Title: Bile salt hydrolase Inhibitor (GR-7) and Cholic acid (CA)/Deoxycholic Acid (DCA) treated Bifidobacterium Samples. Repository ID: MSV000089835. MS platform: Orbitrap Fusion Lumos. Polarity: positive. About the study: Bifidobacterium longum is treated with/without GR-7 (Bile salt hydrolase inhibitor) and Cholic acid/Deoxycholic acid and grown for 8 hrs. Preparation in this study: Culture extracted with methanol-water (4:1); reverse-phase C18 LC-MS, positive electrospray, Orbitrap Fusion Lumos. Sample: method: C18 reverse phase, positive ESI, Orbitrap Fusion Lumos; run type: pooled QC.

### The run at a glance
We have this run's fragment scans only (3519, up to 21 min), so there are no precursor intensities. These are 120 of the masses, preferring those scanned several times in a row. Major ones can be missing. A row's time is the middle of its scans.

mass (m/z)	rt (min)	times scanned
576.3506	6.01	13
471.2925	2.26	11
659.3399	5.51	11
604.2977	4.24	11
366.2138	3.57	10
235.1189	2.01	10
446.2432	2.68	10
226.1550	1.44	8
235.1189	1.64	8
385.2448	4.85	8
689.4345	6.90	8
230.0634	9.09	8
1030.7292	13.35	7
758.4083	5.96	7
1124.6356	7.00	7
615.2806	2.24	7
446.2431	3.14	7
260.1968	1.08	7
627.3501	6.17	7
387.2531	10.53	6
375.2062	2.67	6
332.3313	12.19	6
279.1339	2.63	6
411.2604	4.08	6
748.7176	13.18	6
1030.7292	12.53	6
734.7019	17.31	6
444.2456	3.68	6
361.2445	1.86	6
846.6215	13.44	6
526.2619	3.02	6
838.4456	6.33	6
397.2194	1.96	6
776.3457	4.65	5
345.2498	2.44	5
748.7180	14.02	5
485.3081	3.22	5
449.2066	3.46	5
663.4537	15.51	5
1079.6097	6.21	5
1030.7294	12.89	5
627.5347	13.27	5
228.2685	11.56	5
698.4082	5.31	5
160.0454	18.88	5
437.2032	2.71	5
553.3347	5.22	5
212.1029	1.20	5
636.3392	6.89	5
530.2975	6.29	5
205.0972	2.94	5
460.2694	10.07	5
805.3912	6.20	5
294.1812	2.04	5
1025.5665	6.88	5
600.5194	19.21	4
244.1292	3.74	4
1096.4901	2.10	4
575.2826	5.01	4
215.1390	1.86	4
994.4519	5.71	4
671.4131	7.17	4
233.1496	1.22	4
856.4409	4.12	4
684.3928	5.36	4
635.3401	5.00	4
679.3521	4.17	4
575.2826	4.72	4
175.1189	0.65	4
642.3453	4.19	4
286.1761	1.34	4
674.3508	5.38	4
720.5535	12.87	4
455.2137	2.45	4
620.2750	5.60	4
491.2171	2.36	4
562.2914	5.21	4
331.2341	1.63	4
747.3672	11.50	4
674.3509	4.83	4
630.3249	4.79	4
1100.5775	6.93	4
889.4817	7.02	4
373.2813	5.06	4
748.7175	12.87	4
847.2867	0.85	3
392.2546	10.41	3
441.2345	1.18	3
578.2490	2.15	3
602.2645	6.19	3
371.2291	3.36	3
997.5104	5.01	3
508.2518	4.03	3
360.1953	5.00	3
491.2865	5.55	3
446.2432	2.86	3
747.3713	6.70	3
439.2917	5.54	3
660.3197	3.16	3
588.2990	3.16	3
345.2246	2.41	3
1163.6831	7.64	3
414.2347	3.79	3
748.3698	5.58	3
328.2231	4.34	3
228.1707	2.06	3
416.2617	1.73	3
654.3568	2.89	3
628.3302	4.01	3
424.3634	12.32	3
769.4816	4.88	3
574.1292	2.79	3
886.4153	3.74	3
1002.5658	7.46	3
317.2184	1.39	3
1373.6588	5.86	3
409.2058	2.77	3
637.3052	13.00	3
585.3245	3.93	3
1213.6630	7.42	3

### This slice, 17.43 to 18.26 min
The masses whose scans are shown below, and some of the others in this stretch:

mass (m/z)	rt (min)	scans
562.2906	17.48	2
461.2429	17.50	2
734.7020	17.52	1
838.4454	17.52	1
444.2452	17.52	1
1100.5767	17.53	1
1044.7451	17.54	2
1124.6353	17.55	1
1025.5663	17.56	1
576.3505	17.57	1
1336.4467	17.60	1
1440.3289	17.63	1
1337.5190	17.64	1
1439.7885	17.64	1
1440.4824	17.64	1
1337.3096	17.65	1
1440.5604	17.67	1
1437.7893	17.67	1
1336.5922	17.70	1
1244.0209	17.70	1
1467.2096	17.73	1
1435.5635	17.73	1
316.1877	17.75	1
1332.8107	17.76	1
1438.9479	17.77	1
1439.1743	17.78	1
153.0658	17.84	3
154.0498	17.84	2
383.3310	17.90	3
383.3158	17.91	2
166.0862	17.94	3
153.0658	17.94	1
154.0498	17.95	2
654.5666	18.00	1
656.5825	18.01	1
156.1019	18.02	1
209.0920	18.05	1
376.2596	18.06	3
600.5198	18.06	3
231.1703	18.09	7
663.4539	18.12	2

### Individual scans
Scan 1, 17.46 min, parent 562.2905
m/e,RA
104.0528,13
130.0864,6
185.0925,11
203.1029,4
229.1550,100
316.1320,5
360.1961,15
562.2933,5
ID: Assigned product ions: 229.1550 C11H21N2O3+, 185.0925 C8H13N2O3+, 104.0528 C4H10NS+. Likely formula C24H43N5O8S ([M+H]+, ion C24H44N5O8S+). (p = 0.91).
Chance of each structure for C24H43N5O8S [M+H]+:
  CSCCC(NC(=O)C(NC(=O)C(N)C(C)O)C(C)O)C(=O)N1CCCC1C(=O)NC(CC(C)C)C(=O)O (in silico), p=0.07
  CCC(C)C(NC(=O)C1CCCN1C(=O)C(CCSC)NC(=O)C(NC(=O)C(N)C(C)O)C(C)O)C(=O)O (in silico), p=0.05
  not listed, p=0.88

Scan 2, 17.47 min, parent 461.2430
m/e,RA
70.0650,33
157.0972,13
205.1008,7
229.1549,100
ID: Fragments: 229.1549 C11H21N2O3+, 157.0972 C7H13N2O2+, 70.0650 C4H8N+. Ion formula C20H37N4O6S+; adduct and structure open. (p = 1.00) Class: Carboxylic acids and derivatives.

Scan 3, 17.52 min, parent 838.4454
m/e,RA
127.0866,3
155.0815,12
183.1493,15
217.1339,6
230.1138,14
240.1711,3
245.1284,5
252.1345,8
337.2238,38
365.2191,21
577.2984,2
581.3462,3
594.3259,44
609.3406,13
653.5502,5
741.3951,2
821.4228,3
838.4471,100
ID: Assigned product ions: 337.2238 C17H29N4O3+, 183.1493 C10H19N2O+, 155.0815 C7H11N2O2+. Tentatively CCC(C)C(NC(=O)C1CCCN1C(=O)CNC(=O)C1CCCN1C(=O)C(Cc1ccccc1)NC(=O)C1CCCN1)C(=O)N1CCCC1C(=O)NC(CC(N)=O)C(=O)O or a related isomer (C41H59N9O10, [M+H]+). (p = 0.51). Class: Peptidomimetics.
Chance of each structure for C41H59N9O10 [M+H]+:
  CCC(C)C(NC(=O)C1CCCN1C(=O)CNC(=O)C1CCCN1C(=O)C(Cc1ccccc1)NC(=O)C1CCCN1)C(=O)N1CCCC1C(=O)NC(CC(N)=O)C(=O)O, p=0.31
  CC(C)CC(NC(=O)C1CCCN1C(=O)CNC(=O)C1CCCN1C(=O)C(Cc1ccccc1)NC(=O)C1CCCN1)C(=O)N1CCCC1C(=O)NC(CC(N)=O)C(=O)O (in silico), p=0.05
  not listed, p=0.64

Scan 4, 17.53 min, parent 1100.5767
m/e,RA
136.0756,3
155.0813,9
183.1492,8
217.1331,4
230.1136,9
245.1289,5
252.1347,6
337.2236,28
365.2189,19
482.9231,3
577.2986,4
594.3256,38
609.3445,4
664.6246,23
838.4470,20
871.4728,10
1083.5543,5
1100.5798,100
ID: Fragment formulas: 337.2236 C17H29N4O3+, 230.1136 C9H16N3O4+, 183.1492 C10H19N2O+, 155.0813 C7H11N2O2+. Ion formula C55H78N11O13+; adduct and structure open. (p = 0.98) Class: Carboxylic acids and derivatives.

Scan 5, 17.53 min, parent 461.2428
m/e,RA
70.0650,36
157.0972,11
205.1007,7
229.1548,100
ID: Fragment formulas: 229.1548 C11H21N2O3+, 157.0972 C7H13N2O2+, 70.0650 C4H8N+. Ion formula C20H37N4O6S+; adduct and structure open. (p = 1.00) Class: Carboxylic acids and derivatives.

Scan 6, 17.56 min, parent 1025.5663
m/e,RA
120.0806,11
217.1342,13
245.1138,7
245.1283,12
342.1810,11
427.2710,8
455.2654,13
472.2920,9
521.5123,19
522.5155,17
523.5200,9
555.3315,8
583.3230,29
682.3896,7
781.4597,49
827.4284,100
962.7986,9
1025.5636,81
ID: Assigned product ions: 827.4284 C40H59N8O11+, 245.1283 C14H17N2O2+, 217.1342 C13H17N2O+, 120.0806 C8H10N+. Ion formula probably C50H77N10O13+. (p = 0.55)

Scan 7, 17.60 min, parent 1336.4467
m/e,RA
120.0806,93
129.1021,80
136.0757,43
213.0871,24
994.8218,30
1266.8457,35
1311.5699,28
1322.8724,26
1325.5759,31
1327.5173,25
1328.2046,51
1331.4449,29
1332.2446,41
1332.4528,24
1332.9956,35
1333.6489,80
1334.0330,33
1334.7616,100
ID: By mass alone: 136.0757 C8H10NO+, 129.1021 C6H13N2O+, 120.0806 C8H10N+. Commonly read as 136.0757 (tyrosine immonium), 120.0806 (phenylalanine immonium), though other structures fit.

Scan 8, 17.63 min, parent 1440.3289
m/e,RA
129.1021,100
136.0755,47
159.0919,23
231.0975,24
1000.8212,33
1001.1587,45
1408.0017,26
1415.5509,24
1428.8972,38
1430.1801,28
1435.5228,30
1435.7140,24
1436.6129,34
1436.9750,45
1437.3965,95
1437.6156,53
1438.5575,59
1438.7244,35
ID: By mass alone: 159.0919 C10H11N2+, 136.0755 C8H10NO+, 129.1021 C6H13N2O+. Commonly read as 159.0919 (tryptophan immonium), 136.0755 (tyrosine immonium), though other structures fit.

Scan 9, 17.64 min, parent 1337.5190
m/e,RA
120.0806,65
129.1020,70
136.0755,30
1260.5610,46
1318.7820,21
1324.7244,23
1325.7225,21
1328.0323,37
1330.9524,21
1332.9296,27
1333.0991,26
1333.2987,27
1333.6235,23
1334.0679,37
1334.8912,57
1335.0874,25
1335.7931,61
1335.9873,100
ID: By mass alone: 136.0755 C8H10NO+, 129.1020 C6H13N2O+, 120.0806 C8H10N+. Commonly read as 136.0755 (tyrosine immonium), 120.0806 (phenylalanine immonium), though other structures fit.

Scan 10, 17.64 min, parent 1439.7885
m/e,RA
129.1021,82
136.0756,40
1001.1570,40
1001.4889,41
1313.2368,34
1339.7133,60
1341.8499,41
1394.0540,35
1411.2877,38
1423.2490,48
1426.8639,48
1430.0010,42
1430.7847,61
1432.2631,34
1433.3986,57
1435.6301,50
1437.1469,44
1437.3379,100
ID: By mass alone: 136.0756 C8H10NO+, 129.1021 C6H13N2O+. Commonly read as 136.0756 (tyrosine immonium), though other structures fit.

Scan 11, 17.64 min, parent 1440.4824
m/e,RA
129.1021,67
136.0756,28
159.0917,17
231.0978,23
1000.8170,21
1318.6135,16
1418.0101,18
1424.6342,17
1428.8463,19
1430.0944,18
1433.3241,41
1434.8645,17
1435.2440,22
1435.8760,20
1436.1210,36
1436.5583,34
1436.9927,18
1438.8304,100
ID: By mass alone: 159.0917 C10H11N2+, 136.0756 C8H10NO+, 129.1021 C6H13N2O+. Commonly read as 159.0917 (tryptophan immonium), 136.0756 (tyrosine immonium), though other structures fit.

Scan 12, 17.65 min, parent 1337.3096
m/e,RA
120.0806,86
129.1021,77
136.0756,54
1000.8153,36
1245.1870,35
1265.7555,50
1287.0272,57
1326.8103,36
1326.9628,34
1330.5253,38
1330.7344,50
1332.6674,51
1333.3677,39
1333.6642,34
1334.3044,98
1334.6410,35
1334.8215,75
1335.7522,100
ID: By mass alone: 136.0756 C8H10NO+, 129.1021 C6H13N2O+, 120.0806 C8H10N+. Commonly read as 136.0756 (tyrosine immonium), 120.0806 (phenylalanine immonium), though other structures fit.

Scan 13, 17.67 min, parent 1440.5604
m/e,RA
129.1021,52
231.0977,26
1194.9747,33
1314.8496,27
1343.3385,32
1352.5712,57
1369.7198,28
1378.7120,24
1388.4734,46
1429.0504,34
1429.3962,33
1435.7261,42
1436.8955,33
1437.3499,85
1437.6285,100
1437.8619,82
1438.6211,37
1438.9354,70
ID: By mass alone: 129.1021 C6H13N2O+.

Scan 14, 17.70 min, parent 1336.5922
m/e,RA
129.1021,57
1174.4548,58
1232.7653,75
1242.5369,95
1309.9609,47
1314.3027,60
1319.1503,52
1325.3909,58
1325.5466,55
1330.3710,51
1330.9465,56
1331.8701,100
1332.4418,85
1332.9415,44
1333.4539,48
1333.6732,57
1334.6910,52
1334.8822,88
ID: By mass alone: 129.1021 C6H13N2O+.

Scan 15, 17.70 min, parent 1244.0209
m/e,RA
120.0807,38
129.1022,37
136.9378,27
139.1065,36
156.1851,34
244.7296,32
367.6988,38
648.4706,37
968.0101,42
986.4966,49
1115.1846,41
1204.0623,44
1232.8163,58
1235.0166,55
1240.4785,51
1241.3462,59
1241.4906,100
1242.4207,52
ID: By mass alone: 129.1022 C6H13N2O+, 120.0807 C8H10N+. Commonly read as 120.0807 (phenylalanine immonium), though other structures fit.

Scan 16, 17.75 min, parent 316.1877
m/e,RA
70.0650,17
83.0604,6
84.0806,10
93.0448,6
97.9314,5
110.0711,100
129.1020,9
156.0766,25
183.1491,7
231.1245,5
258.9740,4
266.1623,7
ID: By mass alone: 156.0766 C6H10N3O2+, 129.1020 C6H13N2O+, 110.0711 C5H8N3+, 84.0806 C5H10N+, 70.0650 C4H8N+. Commonly read as 110.0711 (histidine immonium), 70.0650 (proline immonium), though other structures fit.

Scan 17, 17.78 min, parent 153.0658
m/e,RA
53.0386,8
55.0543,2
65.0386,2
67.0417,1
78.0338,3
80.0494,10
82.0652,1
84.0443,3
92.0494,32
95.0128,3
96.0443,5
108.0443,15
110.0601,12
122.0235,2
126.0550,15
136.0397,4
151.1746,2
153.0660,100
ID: N1-Methyl-2-pyridone-5-carboxamide, Cn1cc(C(N)=O)ccc1=O or a close isomer (C7H8N2O2, [M+H]+). (p = 0.97). Class: Pyridines and derivatives.
Chance of each structure for C7H8N2O2 [M+H]+:
  N1-Methyl-2-pyridone-5-carboxamide, Cn1cc(C(N)=O)ccc1=O, p=0.48
  not listed, p=0.52

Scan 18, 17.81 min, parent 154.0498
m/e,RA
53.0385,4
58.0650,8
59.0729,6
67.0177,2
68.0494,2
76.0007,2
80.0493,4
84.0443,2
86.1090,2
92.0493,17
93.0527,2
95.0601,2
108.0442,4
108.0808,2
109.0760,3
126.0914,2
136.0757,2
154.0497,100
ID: Likely formula C7H7NO3 ([M+H]+, ion C7H8NO3+). (p = 0.94)

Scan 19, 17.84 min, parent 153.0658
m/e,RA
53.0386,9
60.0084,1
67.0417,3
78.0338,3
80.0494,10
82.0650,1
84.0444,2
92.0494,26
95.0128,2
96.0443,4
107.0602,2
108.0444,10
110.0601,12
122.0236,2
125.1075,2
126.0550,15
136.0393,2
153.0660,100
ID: Assigned product ions: 126.0550 C6H8NO2+, 110.0601 C6H8NO+, 92.0494 C6H6N+. N1-Methyl-2-pyridone-5-carboxamide, Cn1cc(C(N)=O)ccc1=O or a close isomer (C7H8N2O2, [M+H]+). (p = 0.96). Class: Pyridines and derivatives.
Chance of each structure for C7H8N2O2 [M+H]+:
  N1-Methyl-2-pyridone-5-carboxamide, Cn1cc(C(N)=O)ccc1=O, p=0.48
  not listed, p=0.52

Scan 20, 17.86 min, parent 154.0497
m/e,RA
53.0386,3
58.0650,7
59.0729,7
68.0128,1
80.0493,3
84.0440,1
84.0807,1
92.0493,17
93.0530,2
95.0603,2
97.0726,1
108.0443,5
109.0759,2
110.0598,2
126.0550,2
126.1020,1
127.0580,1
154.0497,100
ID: Assigned product ions: 126.0550 C6H8NO2+, 110.0598 C6H8NO+, 108.0443 C6H6NO+, 92.0493 C6H6N+, 80.0493 C5H6N+, 53.0386 C4H5+. Likely formula C7H7NO3 ([M+H]+, ion C7H8NO3+). (p = 0.93)

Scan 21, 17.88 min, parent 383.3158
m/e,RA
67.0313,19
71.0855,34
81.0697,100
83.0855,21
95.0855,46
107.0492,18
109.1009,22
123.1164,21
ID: Peaks explained: 109.1009 C8H13+, 95.0855 C7H11+, 81.0697 C6H9+, 71.0855 C5H11+. Ion formula C23H43O4+; adduct and structure open. (p = 0.99)

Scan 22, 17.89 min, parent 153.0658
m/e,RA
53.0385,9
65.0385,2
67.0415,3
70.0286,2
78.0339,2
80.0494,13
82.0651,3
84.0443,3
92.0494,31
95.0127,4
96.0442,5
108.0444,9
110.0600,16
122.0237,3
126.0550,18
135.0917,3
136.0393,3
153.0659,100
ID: Fragment formulas: 126.0550 C6H8NO2+, 92.0494 C6H6N+. N1-Methyl-2-pyridone-5-carboxamide, Cn1cc(C(N)=O)ccc1=O or a close isomer (C7H8N2O2, [M+H]+). (p = 0.97). Class: Pyridines and derivatives.
Chance of each structure for C7H8N2O2 [M+H]+:
  N1-Methyl-2-pyridone-5-carboxamide, Cn1cc(C(N)=O)ccc1=O, p=0.48
  not listed, p=0.52

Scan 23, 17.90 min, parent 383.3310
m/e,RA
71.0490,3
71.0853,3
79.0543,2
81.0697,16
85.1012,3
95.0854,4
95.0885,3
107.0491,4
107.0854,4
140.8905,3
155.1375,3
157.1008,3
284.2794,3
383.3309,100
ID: Peaks explained: 157.1008 C12H13+, 107.0854 C8H11+, 107.0491 C7H7O+, 95.0854 C7H11+, 81.0697 C6H9+, 71.0853 C5H11+. Likely formula C27H42O ([M+H]+, ion C27H43O+). (p = 0.80). Class: Steroids and steroid derivatives.
Chance of each structure for C27H42O [M+H]+:
  3,5-cholestadien-7-one, CC(C)CCCC(C)C1CCC2C3C(=O)C=C4C=CCCC4(C)C3CCC12C, p=0.27
  CC(C)CCCC(C)C1CCC2C3=CC=C4CC(=O)CCC4(C)C3CCC21C, p=0.15
  not listed, p=0.58

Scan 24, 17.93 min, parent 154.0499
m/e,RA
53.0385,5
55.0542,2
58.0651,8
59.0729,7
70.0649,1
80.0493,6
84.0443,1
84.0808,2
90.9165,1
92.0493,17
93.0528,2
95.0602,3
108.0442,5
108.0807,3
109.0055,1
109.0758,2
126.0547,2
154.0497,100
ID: Fragment formulas: 126.0547 C6H8NO2+, 108.0442 C6H6NO+, 92.0493 C6H6N+, 80.0493 C5H6N+, 55.0542 C4H7+, 53.0385 C4H5+. Likely formula C7H7NO3 ([M+H]+, ion C7H8NO3+). (p = 0.93)

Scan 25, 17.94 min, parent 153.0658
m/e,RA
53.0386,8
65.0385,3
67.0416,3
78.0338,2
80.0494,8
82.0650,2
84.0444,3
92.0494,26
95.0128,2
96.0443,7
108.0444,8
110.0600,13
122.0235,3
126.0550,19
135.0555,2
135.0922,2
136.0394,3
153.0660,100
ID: Assigned ions: 110.0600 C6H8NO+, 108.0444 C6H6NO+, 92.0494 C6H6N+, 80.0494 C5H6N+. C7H8N2O2, [M+H]+: N1-Methyl-2-pyridone-5-carboxamide or an isomer (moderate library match). Cn1cc(C(=N)O)ccc1=O. Class: Pyridines and derivatives.

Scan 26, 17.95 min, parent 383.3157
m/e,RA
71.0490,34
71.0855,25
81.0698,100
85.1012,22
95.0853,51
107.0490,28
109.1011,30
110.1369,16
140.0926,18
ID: Peaks explained: 95.0853 C7H11+, 81.0698 C6H9+. Ion formula C23H43O4+; adduct and structure open. May be an in-source fragment. (p = 0.99)

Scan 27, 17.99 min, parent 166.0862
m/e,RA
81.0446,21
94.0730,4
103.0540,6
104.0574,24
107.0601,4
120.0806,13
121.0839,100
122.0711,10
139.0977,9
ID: Peaks explained: 120.0806 C8H10N+, 103.0540 C8H7+. Ion formula C9H12NO2+; adduct and structure open. Some main peaks are unassigned, so the spectrum may be mixed.

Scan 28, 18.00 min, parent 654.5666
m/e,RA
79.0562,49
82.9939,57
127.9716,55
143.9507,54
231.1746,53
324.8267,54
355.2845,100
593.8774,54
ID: Fragment formulas: 355.2845 C21H39O4+, 231.1746 C16H23O+. Ion formula probably C39H76NO6+.

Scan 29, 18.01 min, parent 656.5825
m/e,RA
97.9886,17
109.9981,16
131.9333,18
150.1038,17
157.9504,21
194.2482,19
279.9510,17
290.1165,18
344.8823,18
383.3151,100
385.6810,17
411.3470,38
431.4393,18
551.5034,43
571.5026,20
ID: Peaks explained: 551.5034 C35H67O4+, 411.3470 C25H47O4+, 383.3151 C23H43O4+. Likely formula C39H74O6 ([M+NH4]+, ion C39H78NO6+).

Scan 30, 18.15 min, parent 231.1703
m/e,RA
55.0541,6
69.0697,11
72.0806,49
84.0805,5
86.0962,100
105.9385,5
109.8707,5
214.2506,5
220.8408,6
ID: Fragment formulas: 86.0962 C5H12N+, 72.0806 C4H10N+. Tentatively H-Ile-Val-OH, CCC(C)C(N)C(=O)NC(C(=O)O)C(C)C or a related isomer (C11H22N2O3, [M+H]+). (p = 0.56). Class: Carboxylic acids and derivatives.
Chance of each structure for C11H22N2O3 [M+H]+:
  H-Ile-Val-OH, CCC(C)C(N)C(=O)NC(C(=O)O)C(C)C, p=0.25
  Leucylvaline, CC(C)CC(N)C(=O)NC(C(=O)O)C(C)C, p=0.06
  not listed, p=0.69

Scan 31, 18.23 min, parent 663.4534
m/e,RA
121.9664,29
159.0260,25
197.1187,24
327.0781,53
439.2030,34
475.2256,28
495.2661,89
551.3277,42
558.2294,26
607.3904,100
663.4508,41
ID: Peaks explained: 607.3904 C38H56O4P+, 495.2661 C30H40O4P+. Likely Tris(2,4-di-tert-butylphenyl)phosphate, CC(C)(C)c1ccc(OP(=O)(Oc2ccc(C(C)(C)C)cc2C(C)(C)C)Oc2ccc(C(C)(C)C)cc2C(C)(C)C)c(C(C)(C)C)c1 or a close isomer (C42H63O4P, [M+H]+). (p = 0.88). Class: Organic phosphoric acids and derivatives.
Chance of each structure for C42H63O4P [M+H]+:
  Tris(2,4-di-tert-butylphenyl)phosphate, CC(C)(C)c1ccc(OP(=O)(Oc2ccc(C(C)(C)C)cc2C(C)(C)C)Oc2ccc(C(C)(C)C)cc2C(C)(C)C)c(C(C)(C)C)c1, p=0.44
  not listed, p=0.56

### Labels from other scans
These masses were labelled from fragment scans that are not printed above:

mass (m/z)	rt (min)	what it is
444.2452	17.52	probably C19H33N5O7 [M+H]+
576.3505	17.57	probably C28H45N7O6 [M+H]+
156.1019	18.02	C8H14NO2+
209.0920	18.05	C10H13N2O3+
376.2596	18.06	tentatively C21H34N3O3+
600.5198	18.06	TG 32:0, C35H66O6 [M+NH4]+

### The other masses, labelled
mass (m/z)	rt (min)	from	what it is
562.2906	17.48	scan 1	probably C24H43N5O8S [M+H]+
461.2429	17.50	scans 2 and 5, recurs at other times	C20H37N4O6S+ (perhaps background, or a peak's tail)
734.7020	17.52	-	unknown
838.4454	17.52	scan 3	tentatively CCC(C)C(NC(=O)C1CCCN1C(=O)CNC(=O)C1CCCN1C(=O)C(Cc1ccccc1)NC(=O)C1CCCN1)C(=O)N1CCCC1C(=O)NC(CC(N)=O)C(=O)O or an isomer, C41H59N9O10 [M+H]+
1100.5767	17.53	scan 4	C55H78N11O13+
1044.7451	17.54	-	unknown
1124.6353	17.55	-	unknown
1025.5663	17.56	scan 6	tentatively C50H77N10O13+
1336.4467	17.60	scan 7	unknown
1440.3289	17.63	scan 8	unknown
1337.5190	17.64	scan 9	unknown
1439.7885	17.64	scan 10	unknown
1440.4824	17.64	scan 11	unknown
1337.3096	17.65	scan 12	unknown
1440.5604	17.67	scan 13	unknown
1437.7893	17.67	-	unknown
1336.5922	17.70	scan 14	unknown
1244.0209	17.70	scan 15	unknown
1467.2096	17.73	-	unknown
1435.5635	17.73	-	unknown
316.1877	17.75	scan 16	unknown
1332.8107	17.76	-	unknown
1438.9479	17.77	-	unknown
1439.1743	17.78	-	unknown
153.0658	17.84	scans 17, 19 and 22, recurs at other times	N1-Methyl-2-pyridone-5-carboxamide or an isomer, C7H8N2O2 [M+H]+ (perhaps background, or a peak's tail)
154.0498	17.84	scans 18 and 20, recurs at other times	probably C7H7NO3 [M+H]+ (perhaps background, or a peak's tail)
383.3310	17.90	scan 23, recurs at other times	probably C27H42O [M+H]+ (perhaps background, or a peak's tail)
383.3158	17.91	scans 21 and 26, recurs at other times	C23H43O4+ (perhaps background, or a peak's tail)
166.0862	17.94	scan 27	probably C9H12NO2+ (the spectrum may be mixed)
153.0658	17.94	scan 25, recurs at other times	tentatively N1-Methyl-2-pyridone-5-carboxamide or an isomer, C7H8N2O2 [M+H]+ (perhaps background, or a peak's tail)
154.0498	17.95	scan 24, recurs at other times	probably C7H7NO3 [M+H]+ (perhaps background, or a peak's tail)
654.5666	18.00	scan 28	tentatively C39H76NO6+
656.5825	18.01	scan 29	probably C39H74O6 [M+NH4]+
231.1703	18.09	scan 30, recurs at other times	tentatively H-Ile-Val-OH or an isomer, C11H22N2O3 [M+H]+ (perhaps background, or a peak's tail)
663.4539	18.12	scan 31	likely Tris(2,4-di-tert-butylphenyl)phosphate or an isomer, C42H63O4P [M+H]+, usually a lab contaminant